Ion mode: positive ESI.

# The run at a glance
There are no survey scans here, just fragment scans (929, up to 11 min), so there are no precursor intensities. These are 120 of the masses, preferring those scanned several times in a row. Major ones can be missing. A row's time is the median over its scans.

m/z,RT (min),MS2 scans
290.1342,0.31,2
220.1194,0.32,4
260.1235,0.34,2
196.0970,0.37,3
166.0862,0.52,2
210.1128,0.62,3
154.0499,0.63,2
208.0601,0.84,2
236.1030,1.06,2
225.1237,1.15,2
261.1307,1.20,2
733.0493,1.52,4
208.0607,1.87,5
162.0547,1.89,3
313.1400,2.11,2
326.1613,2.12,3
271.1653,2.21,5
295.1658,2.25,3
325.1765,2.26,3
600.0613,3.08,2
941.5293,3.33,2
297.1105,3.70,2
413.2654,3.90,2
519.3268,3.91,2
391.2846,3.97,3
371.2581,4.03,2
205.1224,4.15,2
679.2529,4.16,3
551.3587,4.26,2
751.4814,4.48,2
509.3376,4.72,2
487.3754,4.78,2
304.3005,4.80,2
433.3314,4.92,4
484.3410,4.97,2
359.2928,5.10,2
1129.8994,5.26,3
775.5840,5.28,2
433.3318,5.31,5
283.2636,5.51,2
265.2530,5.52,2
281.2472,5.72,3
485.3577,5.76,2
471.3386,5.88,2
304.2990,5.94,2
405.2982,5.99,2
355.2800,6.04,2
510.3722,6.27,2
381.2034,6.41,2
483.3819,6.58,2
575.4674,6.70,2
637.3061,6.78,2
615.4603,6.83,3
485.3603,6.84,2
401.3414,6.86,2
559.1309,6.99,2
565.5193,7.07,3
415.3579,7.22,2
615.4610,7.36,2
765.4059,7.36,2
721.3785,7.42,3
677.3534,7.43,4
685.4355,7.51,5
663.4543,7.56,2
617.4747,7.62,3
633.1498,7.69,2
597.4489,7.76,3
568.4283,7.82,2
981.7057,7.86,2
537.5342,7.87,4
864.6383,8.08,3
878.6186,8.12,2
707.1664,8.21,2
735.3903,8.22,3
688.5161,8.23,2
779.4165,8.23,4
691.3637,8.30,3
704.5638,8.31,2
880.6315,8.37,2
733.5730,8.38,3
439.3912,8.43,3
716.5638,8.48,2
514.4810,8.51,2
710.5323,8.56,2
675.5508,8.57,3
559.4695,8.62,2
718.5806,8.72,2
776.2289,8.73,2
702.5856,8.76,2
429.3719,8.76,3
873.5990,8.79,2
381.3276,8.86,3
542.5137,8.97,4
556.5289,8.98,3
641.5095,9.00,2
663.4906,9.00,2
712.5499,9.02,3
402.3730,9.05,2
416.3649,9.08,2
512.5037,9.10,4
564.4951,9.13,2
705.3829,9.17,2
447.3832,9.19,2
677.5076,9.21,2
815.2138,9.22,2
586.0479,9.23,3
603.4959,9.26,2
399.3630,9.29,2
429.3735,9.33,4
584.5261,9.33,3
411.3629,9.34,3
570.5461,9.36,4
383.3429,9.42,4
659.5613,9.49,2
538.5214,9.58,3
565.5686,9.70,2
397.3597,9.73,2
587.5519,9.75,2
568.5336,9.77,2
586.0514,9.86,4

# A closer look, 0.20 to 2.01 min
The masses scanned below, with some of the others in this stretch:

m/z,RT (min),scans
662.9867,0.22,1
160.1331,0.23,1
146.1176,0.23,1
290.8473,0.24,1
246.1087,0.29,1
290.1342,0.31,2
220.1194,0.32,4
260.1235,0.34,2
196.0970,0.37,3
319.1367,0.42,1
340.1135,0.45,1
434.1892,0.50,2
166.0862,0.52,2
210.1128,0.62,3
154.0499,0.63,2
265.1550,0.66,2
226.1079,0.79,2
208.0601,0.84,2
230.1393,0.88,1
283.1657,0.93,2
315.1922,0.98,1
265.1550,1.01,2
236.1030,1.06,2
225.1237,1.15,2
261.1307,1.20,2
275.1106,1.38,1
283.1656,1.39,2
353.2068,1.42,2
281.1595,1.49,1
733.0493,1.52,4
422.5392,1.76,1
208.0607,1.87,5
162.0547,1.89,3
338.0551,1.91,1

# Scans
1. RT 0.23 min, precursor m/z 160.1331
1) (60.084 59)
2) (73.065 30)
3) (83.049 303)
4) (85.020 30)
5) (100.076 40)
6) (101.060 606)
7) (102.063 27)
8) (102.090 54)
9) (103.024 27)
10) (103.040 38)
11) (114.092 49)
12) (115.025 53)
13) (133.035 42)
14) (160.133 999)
The ion is C8H18NO2+.
Peaks: 160.133: C8H18NO2+ (precursor); 114.092: C6H12NO+; 102.090: C5H12NO+; 101.060: C5H9O2+; 100.076: C5H10NO+; 83.049: C5H7O+; 73.065: C4H9O+

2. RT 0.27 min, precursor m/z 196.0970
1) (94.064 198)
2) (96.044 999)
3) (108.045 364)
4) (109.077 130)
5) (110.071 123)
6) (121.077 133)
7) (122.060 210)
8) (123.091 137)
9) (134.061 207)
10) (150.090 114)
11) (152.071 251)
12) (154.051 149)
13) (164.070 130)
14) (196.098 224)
Ion C10H14NO3+, likely [M+H]+ of C10H13NO3; structure open.
Structure candidates for C10H13NO3 [M+H]+, most likely first: 3-(methoxymethyl)-2,3-dihydro-1,4-benzodioxin-6-amine, COCC1COc2ccc(N)cc2O1 (7%); Formoxazine, CC(C)C1Cn2ccc(O)c2C(=O)O1 (6%); something else (87%)
Peaks: 196.098: C10H14NO3+ (precursor); 164.070: C9H10NO2+; 154.051: C7H8NO3+; 152.071: C8H10NO2+; 150.090: C9H12NO+; 134.061: C8H8NO+; 122.060: C7H8NO+; 108.045: C6H6NO+; 96.044: C5H6NO+; 94.064: C6H8N+

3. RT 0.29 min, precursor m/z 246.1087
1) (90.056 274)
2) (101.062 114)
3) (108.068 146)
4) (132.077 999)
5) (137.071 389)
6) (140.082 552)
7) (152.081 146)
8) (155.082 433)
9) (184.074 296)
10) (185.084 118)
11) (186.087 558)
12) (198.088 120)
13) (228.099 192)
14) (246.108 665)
The ion is C9H16N3O5+.
Peaks: 246.108: C9H16N3O5+ (precursor); 228.099: C9H14N3O4+; 198.088: C8H12N3O3+; 186.087: C7H12N3O3+; 155.082: C7H11N2O2+; 152.081: C7H10N3O+; 140.082: C6H10N3O+; 137.071: C7H9N2O+; 132.077: C4H10N3O2+; 90.056: C3H8NO2+

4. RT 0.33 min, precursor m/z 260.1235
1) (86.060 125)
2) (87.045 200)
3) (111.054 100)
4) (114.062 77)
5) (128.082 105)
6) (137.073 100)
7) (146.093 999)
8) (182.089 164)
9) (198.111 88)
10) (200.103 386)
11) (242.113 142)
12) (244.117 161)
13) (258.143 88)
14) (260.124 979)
The ion is C10H18N3O5+.
Peaks: 260.124: C10H18N3O5+ (precursor); 242.113: C10H16N3O4+; 200.103: C8H14N3O3+; 146.093: C5H12N3O2+; 128.082: C5H10N3O+; 87.045: C4H7O2+; 86.060: C4H8NO+

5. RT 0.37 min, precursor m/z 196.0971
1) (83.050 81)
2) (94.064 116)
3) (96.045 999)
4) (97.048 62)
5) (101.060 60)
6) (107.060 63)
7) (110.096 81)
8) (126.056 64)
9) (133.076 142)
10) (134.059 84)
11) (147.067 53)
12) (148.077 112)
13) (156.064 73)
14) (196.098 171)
The ion is C10H14NO3+.
Peaks: 196.098: C10H14NO3+ (precursor); 148.077: C9H10NO+; 134.059: C8H8NO+; 126.056: C6H8NO2+; 110.096: C7H12N+; 101.060: C5H9O2+; 96.045: C5H6NO+; 94.064: C6H8N+; 83.050: C5H7O+

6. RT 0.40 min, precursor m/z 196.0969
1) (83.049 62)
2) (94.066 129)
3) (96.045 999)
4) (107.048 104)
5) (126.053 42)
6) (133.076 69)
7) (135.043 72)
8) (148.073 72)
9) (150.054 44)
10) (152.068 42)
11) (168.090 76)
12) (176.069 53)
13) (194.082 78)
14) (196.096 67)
The ion is C10H14NO3+.
Peaks: 196.096: C10H14NO3+ (precursor); 150.054: C8H8NO2+; 107.048: C7H7O+; 96.045: C5H6NO+; 94.066: C6H8N+; 83.049: C5H7O+

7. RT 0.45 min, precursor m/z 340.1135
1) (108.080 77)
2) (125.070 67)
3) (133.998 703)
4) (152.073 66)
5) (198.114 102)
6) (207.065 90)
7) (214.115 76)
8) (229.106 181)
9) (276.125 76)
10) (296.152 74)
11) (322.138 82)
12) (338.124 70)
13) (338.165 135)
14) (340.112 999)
Ranked ion formulas (unconfirmed): C15H19FN3O3S+, score 0.46. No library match.

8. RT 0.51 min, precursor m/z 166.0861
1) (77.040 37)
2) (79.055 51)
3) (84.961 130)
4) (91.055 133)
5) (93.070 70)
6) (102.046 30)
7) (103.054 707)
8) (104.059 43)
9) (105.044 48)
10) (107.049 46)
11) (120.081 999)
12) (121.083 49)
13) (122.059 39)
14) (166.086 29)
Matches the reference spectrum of Phenylalanine. Formula C9H11NO2, ion [M+H]+, structure c1ccccc1CC(N)C(=O)O.
Peaks: 166.086: C9H12NO2+ (precursor); 120.081: C8H10N+ phenylalanine immonium; 103.054: C8H7+; 93.070: C7H9+ from *Cc1ccccc1; 91.055: C7H7+ benzyl/tropylium; 79.055: C6H7+ from *c1ccccc1

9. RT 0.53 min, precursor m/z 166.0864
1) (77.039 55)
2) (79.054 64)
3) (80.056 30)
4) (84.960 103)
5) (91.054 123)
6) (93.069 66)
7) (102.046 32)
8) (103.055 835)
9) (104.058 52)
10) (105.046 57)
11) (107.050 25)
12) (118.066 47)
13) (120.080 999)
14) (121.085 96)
[M+H]+ of Phenylalanine (C9H11NO2); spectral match. OC(=O)C(N)Cc1ccccc1.
Peaks: 120.080: C8H10N+ phenylalanine immonium; 103.055: C8H7+; 93.069: C7H9+ from *Cc1ccccc1; 91.054: C7H7+ benzyl/tropylium; 79.054: C6H7+ from *c1ccccc1

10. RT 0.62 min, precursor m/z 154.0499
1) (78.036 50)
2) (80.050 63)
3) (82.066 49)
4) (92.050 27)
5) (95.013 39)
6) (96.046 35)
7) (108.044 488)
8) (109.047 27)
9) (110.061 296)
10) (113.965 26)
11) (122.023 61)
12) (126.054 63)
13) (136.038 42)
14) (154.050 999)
Ion C7H8NO3+, likely [M+H]+ of C7H7NO3; structure open.
Structure candidates for C7H7NO3 [M+H]+, most likely first: 1-Methyl-6-oxo-1,6-dihydropyridine-3-carboxylic acid, Cn1cc(C(=O)O)ccc1=O (18%); something else (82%)
Peaks: 154.050: C7H8NO3+ (precursor); 136.038: C7H6NO2+; 126.054: C6H8NO2+; 122.023: C6H4NO2+; 110.061: C6H8NO+; 108.044: C6H6NO+; 95.013: C5H3O2+; 92.050: C6H6N+; 82.066: C5H8N+; 80.050: C5H6N+

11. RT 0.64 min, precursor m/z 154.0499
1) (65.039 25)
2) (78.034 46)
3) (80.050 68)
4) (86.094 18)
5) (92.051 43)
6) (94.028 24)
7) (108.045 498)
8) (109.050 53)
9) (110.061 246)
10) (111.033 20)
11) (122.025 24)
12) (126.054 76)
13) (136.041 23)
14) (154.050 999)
Ion C7H8NO3+, likely [M+H]+ of C7H7NO3; structure open. Likely class: Pyridines and derivatives.
Structure candidates for C7H7NO3 [M+H]+, most likely first: 1-Methyl-6-oxo-1,6-dihydropyridine-3-carboxylic acid, Cn1cc(C(=O)O)ccc1=O (19%); something else (81%)
Peaks: 154.050: C7H8NO3+ (precursor); 122.025: C6H4NO2+; 110.061: C6H8NO+; 108.045: C6H6NO+; 94.028: C5H4NO+; 92.051: C6H6N+; 80.050: C5H6N+; 78.034: C5H4N+; 65.039: C5H5+

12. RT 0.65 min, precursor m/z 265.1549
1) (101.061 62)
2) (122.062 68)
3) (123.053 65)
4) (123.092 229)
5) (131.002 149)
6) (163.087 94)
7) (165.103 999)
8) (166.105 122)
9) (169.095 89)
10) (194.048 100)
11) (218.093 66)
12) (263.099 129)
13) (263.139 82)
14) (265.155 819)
Ion C14H21N2O3+, likely [M+H]+ of C14H20N2O3; structure open.
Peaks: 265.155: C14H21N2O3+ (precursor); 165.103: C9H13N2O+; 163.087: C9H11N2O+; 123.092: C7H11N2+

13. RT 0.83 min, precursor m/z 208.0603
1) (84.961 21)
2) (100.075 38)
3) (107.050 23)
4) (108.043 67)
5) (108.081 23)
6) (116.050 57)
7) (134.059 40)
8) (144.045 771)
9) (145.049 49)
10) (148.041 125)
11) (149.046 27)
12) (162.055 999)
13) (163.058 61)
Ion C10H10NO4+, likely [M+H]+ of C10H9NO4; structure open.
Structure candidates for C10H9NO4 [M+H]+, most likely first: 2-(7-hydroxy-2-oxo-1,3-dihydroindol-3-yl)acetic acid, O=C(O)CC1C(=O)Nc2c(O)cccc21 (14%); 2-(6-hydroxy-2-oxo-1,3-dihydroindol-3-yl)acetic acid, O=C(O)CC1C(=O)Nc2cc(O)ccc21 (5%); 2-(5-hydroxy-2-oxo-1,3-dihydroindol-3-yl)acetic acid, O=C(O)CC1C(=O)Nc2ccc(O)cc21 (in silico) (3%); something else (78%)
Peaks: 162.055: C9H8NO2+; 148.041: C8H6NO2+; 144.045: C9H6NO+; 116.050: C8H6N+; 108.043: C6H6NO+

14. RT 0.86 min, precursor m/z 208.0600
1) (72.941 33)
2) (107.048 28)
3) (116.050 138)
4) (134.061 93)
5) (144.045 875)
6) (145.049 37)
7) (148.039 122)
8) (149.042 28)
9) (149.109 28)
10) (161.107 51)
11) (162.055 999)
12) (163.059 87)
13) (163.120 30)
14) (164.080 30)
Ion C10H10NO4+, likely [M+H]+ of C10H9NO4; structure open. Likely class: Indoles and derivatives.
Structure candidates for C10H9NO4 [M+H]+, most likely first: 2-(7-hydroxy-2-oxo-1,3-dihydroindol-3-yl)acetic acid, O=C(O)CC1C(=O)Nc2c(O)cccc21 (14%); 2-(6-hydroxy-2-oxo-1,3-dihydroindol-3-yl)acetic acid, O=C(O)CC1C(=O)Nc2cc(O)ccc21 (5%); 2-(5-hydroxy-2-oxo-1,3-dihydroindol-3-yl)acetic acid, O=C(O)CC1C(=O)Nc2ccc(O)cc21 (in silico) (3%); something else (78%)
Peaks: 162.055: C9H8NO2+; 148.039: C8H6NO2+; 144.045: C9H6NO+; 134.061: C8H8NO+; 116.050: C8H6N+

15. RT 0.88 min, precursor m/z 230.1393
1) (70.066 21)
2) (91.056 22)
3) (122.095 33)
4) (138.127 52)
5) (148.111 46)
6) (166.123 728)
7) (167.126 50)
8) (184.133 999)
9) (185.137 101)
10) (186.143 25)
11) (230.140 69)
Ion C11H20NO4+, likely [M+H]+ of C11H19NO4; structure open.
Peaks: 230.140: C11H20NO4+ (precursor); 184.133: C10H18NO2+; 166.123: C10H16NO+; 138.127: C9H16N+

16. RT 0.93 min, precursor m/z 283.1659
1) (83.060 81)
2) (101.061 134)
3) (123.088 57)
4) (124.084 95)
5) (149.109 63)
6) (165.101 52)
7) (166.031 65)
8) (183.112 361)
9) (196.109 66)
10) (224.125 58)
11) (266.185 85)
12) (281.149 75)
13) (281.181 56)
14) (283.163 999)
Ranked ion formulas (unconfirmed): C14H23N2O4+, score 0.64. Top candidate: [M+H]+ of C14H22N2O4. Assuming C14H23N2O4+: assigned product ions: 183.112 C9H15N2O2+, 165.101 C9H13N2O+, 101.061 C5H9O2+, 83.060 C4H7N2+. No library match.

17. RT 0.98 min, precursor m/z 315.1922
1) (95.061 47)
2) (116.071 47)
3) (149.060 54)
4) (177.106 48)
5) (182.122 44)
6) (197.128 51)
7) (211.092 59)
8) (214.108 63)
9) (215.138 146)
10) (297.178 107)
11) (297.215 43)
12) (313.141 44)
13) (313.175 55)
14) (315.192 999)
Low-mass fragments fit 116.071 C5H10NO2+, 95.061 C5H7N2+. No formula scored well. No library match.

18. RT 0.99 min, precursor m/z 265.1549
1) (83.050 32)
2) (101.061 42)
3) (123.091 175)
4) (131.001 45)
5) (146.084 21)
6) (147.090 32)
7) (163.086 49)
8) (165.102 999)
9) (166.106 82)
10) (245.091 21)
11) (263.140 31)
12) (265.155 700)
C14H21N2O3+ fits the precursor's mass; [M+H]+ of C14H20N2O3. Structure not assigned.
Peaks: 265.155: C14H21N2O3+ (precursor); 165.102: C9H13N2O+; 163.086: C9H11N2O+; 123.091: C7H11N2+; 101.061: C5H9O2+

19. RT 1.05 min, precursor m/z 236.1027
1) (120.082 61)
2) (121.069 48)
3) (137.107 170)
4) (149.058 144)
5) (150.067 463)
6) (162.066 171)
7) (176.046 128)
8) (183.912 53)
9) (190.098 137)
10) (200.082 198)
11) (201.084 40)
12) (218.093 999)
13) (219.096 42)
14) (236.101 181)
Ion C11H14N3O3+, likely [M+H]+ of C11H13N3O3; structure open. Likely class: Carboxylic acids and derivatives.
Structure candidates for C11H13N3O3 [M+H]+, most likely first: O=C(O)CCCNc1nc2ccc(O)cc2[nH]1 (in silico) (18%); something else (82%)
Peaks: 236.101: C11H14N3O3+ (precursor); 218.093: C11H12N3O2+; 200.082: C11H10N3O+; 190.098: C10H12N3O+; 176.046: C8H6N3O2+; 162.066: C8H8N3O+; 150.067: C7H8N3O+; 137.107: C8H13N2+; 120.082: C8H10N+

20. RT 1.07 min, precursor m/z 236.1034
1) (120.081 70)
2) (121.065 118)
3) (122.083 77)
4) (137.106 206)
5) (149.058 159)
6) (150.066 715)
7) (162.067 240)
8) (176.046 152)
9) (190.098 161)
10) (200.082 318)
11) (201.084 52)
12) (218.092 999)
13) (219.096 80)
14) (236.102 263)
Ion C11H14N3O3+, likely [M+H]+ of C11H13N3O3; structure open.
Structure candidates for C11H13N3O3 [M+H]+, most likely first: O=C(O)CCCNc1nc2ccc(O)cc2[nH]1 (in silico) (18%); something else (82%)
Peaks: 236.102: C11H14N3O3+ (precursor); 218.092: C11H12N3O2+; 200.082: C11H10N3O+; 190.098: C10H12N3O+; 176.046: C8H6N3O2+; 162.067: C8H8N3O+; 150.066: C7H8N3O+; 137.106: C8H13N2+; 121.065: C8H9O+; 120.081: C8H10N+

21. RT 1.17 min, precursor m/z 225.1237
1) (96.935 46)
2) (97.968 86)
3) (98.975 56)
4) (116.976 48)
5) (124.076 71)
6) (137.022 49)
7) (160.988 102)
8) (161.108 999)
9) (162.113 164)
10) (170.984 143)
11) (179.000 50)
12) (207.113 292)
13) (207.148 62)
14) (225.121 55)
Ion C11H17N2O3+, likely [M+H]+ of C11H16N2O3; structure open.
Peaks: 225.121: C11H17N2O3+ (precursor); 207.113: C11H15N2O2+; 161.108: C10H13N2+; 124.076: C7H10NO+

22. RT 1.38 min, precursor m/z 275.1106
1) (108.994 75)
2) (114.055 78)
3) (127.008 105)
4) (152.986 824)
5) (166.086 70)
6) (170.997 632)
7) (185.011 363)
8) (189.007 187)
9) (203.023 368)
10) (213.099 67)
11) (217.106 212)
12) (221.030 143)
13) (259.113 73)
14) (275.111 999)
Low-mass fragments fit 114.055 C5H8NO2+. No formula scored well. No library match.

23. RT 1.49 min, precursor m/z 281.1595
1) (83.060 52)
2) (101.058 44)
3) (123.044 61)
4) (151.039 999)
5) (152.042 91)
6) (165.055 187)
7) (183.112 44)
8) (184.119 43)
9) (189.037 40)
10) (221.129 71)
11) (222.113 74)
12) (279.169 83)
Ion C13H21N4O3+, likely [M+H]+ of C13H20N4O3; structure open.
Structure candidates for C13H20N4O3 [M+H]+, most likely first: COc1cc(C(=O)NCCCCNC(=N)N)ccc1O (in silico) (10%); something else (90%)
Peaks: 222.113: C12H16NO3+; 221.129: C12H17N2O2+; 183.112: C9H15N2O2+; 165.055: C9H9O3+; 151.039: C8H7O3+; 123.044: C7H7O2+; 83.060: C4H7N2+

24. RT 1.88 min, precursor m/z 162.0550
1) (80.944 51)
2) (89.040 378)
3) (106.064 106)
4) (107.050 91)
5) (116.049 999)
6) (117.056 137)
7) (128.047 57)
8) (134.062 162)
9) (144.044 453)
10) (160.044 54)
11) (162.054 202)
The ion is C9H8NO2+. Possibly formed in the source.
Peaks: 162.054: C9H8NO2+ (precursor); 144.044: C9H6NO+; 116.049: C8H6N+; 107.050: C7H7O+; 106.064: C7H8N+; 89.040: C7H5+

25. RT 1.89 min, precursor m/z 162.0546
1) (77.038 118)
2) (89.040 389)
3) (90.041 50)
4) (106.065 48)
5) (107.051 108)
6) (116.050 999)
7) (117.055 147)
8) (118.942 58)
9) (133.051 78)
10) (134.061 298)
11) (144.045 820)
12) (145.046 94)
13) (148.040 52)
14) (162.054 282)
The ion is C9H8NO2+.
Peaks: 162.054: C9H8NO2+ (precursor); 148.040: C8H6NO2+; 144.045: C9H6NO+; 134.061: C8H8NO+; 116.050: C8H6N+; 106.065: C7H8N+; 89.040: C7H5+; 77.038: C6H5+

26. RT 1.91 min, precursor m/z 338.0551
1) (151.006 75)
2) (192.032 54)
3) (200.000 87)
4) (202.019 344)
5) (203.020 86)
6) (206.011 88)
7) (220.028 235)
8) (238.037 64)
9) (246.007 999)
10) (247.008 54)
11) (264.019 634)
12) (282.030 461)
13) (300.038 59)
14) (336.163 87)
No formula scored well. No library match.

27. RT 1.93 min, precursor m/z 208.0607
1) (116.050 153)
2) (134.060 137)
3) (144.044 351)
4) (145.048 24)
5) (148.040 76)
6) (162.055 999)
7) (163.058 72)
Ion C10H10NO4+, likely [M+H]+ of C10H9NO4; structure open. Likely class: Indoles and derivatives.
Structure candidates for C10H9NO4 [M+H]+, most likely first: 2-(7-hydroxy-2-oxo-1,3-dihydroindol-3-yl)acetic acid, O=C(O)CC1C(=O)Nc2c(O)cccc21 (14%); 2-(6-hydroxy-2-oxo-1,3-dihydroindol-3-yl)acetic acid, O=C(O)CC1C(=O)Nc2cc(O)ccc21 (5%); 2-(5-hydroxy-2-oxo-1,3-dihydroindol-3-yl)acetic acid, O=C(O)CC1C(=O)Nc2ccc(O)cc21 (in silico) (3%); something else (78%)
Peaks: 162.055: C9H8NO2+; 148.040: C8H6NO2+; 144.044: C9H6NO+; 134.060: C8H8NO+; 116.050: C8H6N+

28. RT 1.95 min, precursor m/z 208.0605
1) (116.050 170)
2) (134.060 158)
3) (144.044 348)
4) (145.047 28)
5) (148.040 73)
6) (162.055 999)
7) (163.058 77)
Ion C10H10NO4+, likely [M+H]+ of C10H9NO4; structure open. Likely class: Indoles and derivatives.
Structure candidates for C10H9NO4 [M+H]+, most likely first: 2-(7-hydroxy-2-oxo-1,3-dihydroindol-3-yl)acetic acid, O=C(O)CC1C(=O)Nc2c(O)cccc21 (14%); 2-(6-hydroxy-2-oxo-1,3-dihydroindol-3-yl)acetic acid, O=C(O)CC1C(=O)Nc2cc(O)ccc21 (5%); 2-(5-hydroxy-2-oxo-1,3-dihydroindol-3-yl)acetic acid, O=C(O)CC1C(=O)Nc2ccc(O)cc21 (in silico) (3%); something else (78%)
Peaks: 162.055: C9H8NO2+; 148.040: C8H6NO2+; 144.044: C9H6NO+; 134.060: C8H8NO+; 116.050: C8H6N+

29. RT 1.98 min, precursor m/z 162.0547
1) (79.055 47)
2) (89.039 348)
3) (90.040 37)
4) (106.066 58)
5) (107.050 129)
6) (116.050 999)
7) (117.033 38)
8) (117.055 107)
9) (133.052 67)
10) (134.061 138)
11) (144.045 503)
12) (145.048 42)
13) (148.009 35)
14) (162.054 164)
The ion is C9H8NO2+.
Peaks: 162.054: C9H8NO2+ (precursor); 144.045: C9H6NO+; 134.061: C8H8NO+; 116.050: C8H6N+; 107.050: C7H7O+; 106.066: C7H8N+; 89.039: C7H5+; 79.055: C6H7+

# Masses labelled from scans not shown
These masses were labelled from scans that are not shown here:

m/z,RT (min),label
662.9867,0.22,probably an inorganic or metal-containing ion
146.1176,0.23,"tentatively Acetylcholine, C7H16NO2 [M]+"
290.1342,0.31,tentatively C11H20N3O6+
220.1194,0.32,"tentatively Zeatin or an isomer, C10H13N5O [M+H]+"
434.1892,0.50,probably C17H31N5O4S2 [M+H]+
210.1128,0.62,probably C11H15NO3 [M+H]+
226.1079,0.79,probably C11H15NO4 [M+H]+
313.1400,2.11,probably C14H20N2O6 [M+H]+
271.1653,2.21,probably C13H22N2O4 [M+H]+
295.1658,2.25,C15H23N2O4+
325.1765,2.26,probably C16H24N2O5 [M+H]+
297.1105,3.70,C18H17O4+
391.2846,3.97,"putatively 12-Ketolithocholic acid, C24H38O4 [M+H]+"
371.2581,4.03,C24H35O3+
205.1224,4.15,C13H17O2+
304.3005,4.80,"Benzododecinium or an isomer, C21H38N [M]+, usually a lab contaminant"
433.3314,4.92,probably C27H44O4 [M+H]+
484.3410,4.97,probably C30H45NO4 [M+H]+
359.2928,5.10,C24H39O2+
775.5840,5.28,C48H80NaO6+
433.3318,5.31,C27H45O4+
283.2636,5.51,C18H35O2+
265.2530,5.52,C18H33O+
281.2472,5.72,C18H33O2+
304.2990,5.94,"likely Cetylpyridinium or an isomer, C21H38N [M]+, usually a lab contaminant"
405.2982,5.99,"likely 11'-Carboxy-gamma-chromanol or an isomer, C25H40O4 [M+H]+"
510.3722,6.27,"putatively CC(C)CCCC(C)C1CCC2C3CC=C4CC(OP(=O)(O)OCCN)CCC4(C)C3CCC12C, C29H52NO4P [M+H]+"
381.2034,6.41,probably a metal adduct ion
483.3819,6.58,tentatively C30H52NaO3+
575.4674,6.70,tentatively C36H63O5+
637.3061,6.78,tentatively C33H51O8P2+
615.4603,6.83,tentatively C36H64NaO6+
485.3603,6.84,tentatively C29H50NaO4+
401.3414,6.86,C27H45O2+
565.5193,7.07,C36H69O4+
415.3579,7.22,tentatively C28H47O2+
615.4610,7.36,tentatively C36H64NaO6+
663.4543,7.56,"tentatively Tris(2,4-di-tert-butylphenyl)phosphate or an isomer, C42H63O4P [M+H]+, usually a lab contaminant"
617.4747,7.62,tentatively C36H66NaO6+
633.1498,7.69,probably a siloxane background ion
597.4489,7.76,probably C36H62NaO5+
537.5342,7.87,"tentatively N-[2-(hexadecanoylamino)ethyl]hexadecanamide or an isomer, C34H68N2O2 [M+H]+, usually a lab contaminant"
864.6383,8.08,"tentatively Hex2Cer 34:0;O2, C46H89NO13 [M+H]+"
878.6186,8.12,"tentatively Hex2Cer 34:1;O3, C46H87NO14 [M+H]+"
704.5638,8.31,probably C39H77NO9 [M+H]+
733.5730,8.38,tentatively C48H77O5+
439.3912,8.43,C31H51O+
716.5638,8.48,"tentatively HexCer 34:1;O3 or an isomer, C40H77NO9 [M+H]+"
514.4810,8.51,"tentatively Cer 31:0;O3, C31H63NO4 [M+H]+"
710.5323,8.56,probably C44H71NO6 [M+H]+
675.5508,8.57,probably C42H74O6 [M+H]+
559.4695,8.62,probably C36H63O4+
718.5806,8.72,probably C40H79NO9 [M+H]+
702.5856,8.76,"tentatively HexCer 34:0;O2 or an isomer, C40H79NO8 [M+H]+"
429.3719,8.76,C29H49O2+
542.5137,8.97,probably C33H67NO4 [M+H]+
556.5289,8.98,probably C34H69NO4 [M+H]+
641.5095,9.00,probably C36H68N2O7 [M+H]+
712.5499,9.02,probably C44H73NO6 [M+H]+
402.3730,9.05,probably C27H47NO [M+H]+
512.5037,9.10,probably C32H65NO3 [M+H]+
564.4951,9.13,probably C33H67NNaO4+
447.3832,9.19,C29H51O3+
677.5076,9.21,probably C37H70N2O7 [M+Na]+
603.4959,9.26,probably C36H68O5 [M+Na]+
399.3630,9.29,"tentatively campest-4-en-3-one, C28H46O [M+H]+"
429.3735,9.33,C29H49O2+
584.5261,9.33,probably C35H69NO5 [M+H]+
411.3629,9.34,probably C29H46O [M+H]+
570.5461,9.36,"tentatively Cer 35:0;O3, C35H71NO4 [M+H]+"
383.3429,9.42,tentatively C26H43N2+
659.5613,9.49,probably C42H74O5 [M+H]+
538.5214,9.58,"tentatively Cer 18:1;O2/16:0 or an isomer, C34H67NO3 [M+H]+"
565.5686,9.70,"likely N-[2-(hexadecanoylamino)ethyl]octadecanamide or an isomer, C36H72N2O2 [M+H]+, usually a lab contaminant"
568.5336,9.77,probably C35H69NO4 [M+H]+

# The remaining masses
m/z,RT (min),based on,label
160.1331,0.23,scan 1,C8H18NO2+
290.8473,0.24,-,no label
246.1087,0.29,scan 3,C9H16N3O5+
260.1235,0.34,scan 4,C10H18N3O5+
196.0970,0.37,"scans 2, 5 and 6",probably C10H13NO3 [M+H]+
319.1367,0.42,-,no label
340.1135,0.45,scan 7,no label
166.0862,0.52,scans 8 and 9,"putatively Phenylalanine, C9H11NO2 [M+H]+"
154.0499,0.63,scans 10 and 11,probably C7H7NO3 [M+H]+
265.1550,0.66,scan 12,probably C14H20N2O3 [M+H]+
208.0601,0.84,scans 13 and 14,probably C10H9NO4 [M+H]+
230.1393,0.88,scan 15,probably C11H19NO4 [M+H]+
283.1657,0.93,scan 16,no label
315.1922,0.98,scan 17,no label
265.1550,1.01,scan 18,probably C14H20N2O3 [M+H]+
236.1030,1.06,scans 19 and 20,probably C11H13N3O3 [M+H]+
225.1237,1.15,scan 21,probably C11H16N2O3 [M+H]+
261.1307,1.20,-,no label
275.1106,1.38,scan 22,no label
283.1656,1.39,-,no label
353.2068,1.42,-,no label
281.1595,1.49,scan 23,probably C13H20N4O3 [M+H]+
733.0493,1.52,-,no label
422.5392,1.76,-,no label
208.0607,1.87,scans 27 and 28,probably C10H9NO4 [M+H]+
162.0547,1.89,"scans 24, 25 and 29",C9H8NO2+
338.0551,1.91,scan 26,no label
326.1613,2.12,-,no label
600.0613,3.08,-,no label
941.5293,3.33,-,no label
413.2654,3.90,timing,probably [M+Na]+ of the molecule that gives 391.2846 (putatively 12-Ketolithocholic acid)
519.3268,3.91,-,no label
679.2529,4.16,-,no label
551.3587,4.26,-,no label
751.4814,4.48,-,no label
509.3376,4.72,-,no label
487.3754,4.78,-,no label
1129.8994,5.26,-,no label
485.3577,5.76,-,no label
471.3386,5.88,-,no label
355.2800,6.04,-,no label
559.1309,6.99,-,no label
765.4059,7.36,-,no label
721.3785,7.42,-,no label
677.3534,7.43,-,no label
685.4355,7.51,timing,"probably [M+Na]+ of the molecule that gives 663.4543 (tentatively Tris(2,4-di-tert-butylphenyl)phosphate or an isomer), usually a lab contaminant"
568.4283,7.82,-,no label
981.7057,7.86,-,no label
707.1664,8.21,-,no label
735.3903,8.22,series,"probably an ethoxylated polymer, in a series with steps of C2H4O"
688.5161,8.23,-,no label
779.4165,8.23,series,"probably an ethoxylated polymer, in a series with steps of C2H4O"
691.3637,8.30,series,"probably an ethoxylated polymer, in a series with steps of C2H4O"
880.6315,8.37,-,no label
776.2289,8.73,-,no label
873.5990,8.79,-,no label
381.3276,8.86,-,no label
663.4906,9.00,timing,probably [M+Na]+ of the molecule that gives 641.5095 (C36H68N2O7)
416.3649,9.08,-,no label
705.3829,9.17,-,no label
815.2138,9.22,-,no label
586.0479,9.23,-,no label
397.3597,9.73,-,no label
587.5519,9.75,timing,"probably [M+Na]+ of the molecule that gives 565.5686 (likely N-[2-(hexadecanoylamino)ethyl]octadecanamide or an isomer), usually a lab contaminant"
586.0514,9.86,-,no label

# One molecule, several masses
- At 3.97 min, 2 masses probably come from one molecule, putatively 12-Ketolithocholic acid (C24H38O4): 391.2846 [M+H]+ and 413.2654 [M+Na]+.
- At 7.56 min, 2 masses probably come from one molecule, tentatively Tris(2,4-di-tert-butylphenyl)phosphate or an isomer (C42H63O4P), usually a lab contaminant: 663.4543 [M+H]+ and 685.4355 [M+Na]+.
- At 9.00 min, 2 masses probably come from one molecule, C36H68N2O7: 641.5095 [M+H]+ and 663.4906 [M+Na]+.
- At 9.70 min, 2 masses probably come from one molecule, likely N-[2-(hexadecanoylamino)ethyl]octadecanamide or an isomer (C36H72N2O2), usually a lab contaminant: 565.5686 [M+H]+ and 587.5519 [M+Na]+.